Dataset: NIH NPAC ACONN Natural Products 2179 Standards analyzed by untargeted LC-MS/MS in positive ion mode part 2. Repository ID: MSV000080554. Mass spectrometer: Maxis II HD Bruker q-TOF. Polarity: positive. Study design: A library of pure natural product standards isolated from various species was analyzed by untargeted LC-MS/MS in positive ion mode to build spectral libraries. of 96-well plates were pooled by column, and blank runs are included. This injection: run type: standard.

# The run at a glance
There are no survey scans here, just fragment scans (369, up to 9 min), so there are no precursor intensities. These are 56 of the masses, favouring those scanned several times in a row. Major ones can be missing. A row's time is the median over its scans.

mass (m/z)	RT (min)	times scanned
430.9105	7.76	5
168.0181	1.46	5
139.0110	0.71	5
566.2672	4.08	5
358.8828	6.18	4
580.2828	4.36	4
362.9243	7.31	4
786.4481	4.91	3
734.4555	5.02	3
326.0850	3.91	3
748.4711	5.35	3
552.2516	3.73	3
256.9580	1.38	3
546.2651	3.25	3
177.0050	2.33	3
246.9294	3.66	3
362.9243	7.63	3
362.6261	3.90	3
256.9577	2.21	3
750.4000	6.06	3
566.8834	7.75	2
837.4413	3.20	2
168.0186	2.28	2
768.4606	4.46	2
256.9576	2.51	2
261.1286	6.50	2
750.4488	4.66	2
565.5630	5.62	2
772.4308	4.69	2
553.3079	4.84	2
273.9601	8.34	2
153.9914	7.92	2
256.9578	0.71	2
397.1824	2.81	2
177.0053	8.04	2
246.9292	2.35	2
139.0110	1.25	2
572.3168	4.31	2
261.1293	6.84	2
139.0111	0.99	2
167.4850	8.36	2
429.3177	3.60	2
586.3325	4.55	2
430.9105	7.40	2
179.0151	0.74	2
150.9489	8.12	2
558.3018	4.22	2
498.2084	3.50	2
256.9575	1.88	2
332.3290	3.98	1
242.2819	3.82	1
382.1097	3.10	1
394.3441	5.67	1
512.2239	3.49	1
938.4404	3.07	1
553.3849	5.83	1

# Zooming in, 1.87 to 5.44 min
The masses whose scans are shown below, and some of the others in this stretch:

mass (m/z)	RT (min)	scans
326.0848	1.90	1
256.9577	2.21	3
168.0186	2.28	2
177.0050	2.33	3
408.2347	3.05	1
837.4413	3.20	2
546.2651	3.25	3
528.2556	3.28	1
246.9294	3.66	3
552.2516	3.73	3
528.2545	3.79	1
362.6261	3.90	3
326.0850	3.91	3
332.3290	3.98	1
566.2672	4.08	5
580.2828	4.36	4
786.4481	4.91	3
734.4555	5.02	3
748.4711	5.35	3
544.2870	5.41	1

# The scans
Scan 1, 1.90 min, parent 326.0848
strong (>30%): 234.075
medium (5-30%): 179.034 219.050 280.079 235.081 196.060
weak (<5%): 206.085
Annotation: Ion C14H16NO8+, likely [M+H]+ of C14H15NO8; structure open. Confidence 0.90.
Ranked candidates for C14H15NO8 [M+H]+: Cc1c(O)c(O)c(O)c2c1C(=O)N(C(CCC(=O)O)C(=O)O)C2 (in silico): 0.20 | other: 0.80

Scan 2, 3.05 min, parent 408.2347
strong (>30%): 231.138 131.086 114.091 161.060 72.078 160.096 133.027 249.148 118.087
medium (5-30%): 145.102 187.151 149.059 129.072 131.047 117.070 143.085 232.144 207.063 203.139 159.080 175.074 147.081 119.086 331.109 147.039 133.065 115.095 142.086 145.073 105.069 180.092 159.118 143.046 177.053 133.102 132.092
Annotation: Ion C22H34NO6+, likely [M+H]+ of C22H33NO6; structure open. Confidence 0.91.
Ranked candidates for C22H33NO6 [M+H]+: Berkedrimane B, CC(=O)NC(C(=O)OC1CCC(C)(C)C2CC=C3C(=O)OCC3(O)C12C)C(C)C: 0.18 | Minioluteumide E, CC(=O)NC(C(=O)OC1CC2C(C)(C)CCC(O)C2(C)C2=C1C(=O)OC2)C(C)C: 0.03 | other: 0.79

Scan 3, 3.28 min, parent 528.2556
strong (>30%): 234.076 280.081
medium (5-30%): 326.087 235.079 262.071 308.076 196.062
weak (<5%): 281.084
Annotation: Composition C29H38NO8+; not identified further. Confidence 0.96.

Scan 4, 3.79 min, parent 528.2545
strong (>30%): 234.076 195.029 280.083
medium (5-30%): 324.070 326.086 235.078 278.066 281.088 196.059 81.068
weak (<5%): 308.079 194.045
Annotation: Composition C29H38NO8+; not identified further. Confidence 0.96.

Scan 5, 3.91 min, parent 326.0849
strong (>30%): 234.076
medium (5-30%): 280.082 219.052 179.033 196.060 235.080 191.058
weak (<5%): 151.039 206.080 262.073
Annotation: Ion C14H16NO8+, likely [M+H]+ of C14H15NO8; structure open. Confidence 0.93.
Ranked candidates for C14H15NO8 [M+H]+: Cc1c(O)c(O)c(O)c2c1C(=O)N(C(CCC(=O)O)C(=O)O)C2 (in silico): 0.20 | other: 0.80

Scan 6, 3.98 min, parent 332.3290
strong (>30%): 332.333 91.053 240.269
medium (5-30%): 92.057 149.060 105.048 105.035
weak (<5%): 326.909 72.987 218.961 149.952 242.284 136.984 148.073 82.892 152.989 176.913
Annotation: Composition C23H42N+; not identified further. Confidence 1.00.

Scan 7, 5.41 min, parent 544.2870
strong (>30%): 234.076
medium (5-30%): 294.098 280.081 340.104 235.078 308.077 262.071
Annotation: Ion C30H42NO8+, likely [M+H]+ of C30H41NO8; structure open. Confidence 0.94. Likely class: Carboxylic acids and derivatives.
Ranked candidates for C30H41NO8 [M+H]+: COC(=O)CCC(C(=O)O)N1Cc2c(cc(OC)c(OCC=C(C)CCC=C(C)CCC=C(C)C)c2O)C1=O (in silico): 0.14 | COC(=O)C(CCC(=O)O)N1Cc2c(cc(OC)c(OCC=C(C)CCC=C(C)CCC=C(C)C)c2O)C1=O (in silico): 0.09 | other: 0.77

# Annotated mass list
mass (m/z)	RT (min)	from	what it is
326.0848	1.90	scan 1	probably C14H15NO8 [M+H]+
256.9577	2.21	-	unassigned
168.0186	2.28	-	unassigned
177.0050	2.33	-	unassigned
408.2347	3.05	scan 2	probably C22H33NO6 [M+H]+
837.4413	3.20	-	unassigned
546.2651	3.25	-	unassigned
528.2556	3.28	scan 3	C29H38NO8+
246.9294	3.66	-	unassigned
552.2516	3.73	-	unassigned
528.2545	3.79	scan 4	C29H38NO8+
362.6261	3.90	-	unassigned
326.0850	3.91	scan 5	probably C14H15NO8 [M+H]+
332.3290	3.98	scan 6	C23H42N+
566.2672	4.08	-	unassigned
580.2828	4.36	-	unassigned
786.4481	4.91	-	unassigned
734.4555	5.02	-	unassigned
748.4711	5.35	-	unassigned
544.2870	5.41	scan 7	probably C30H41NO8 [M+H]+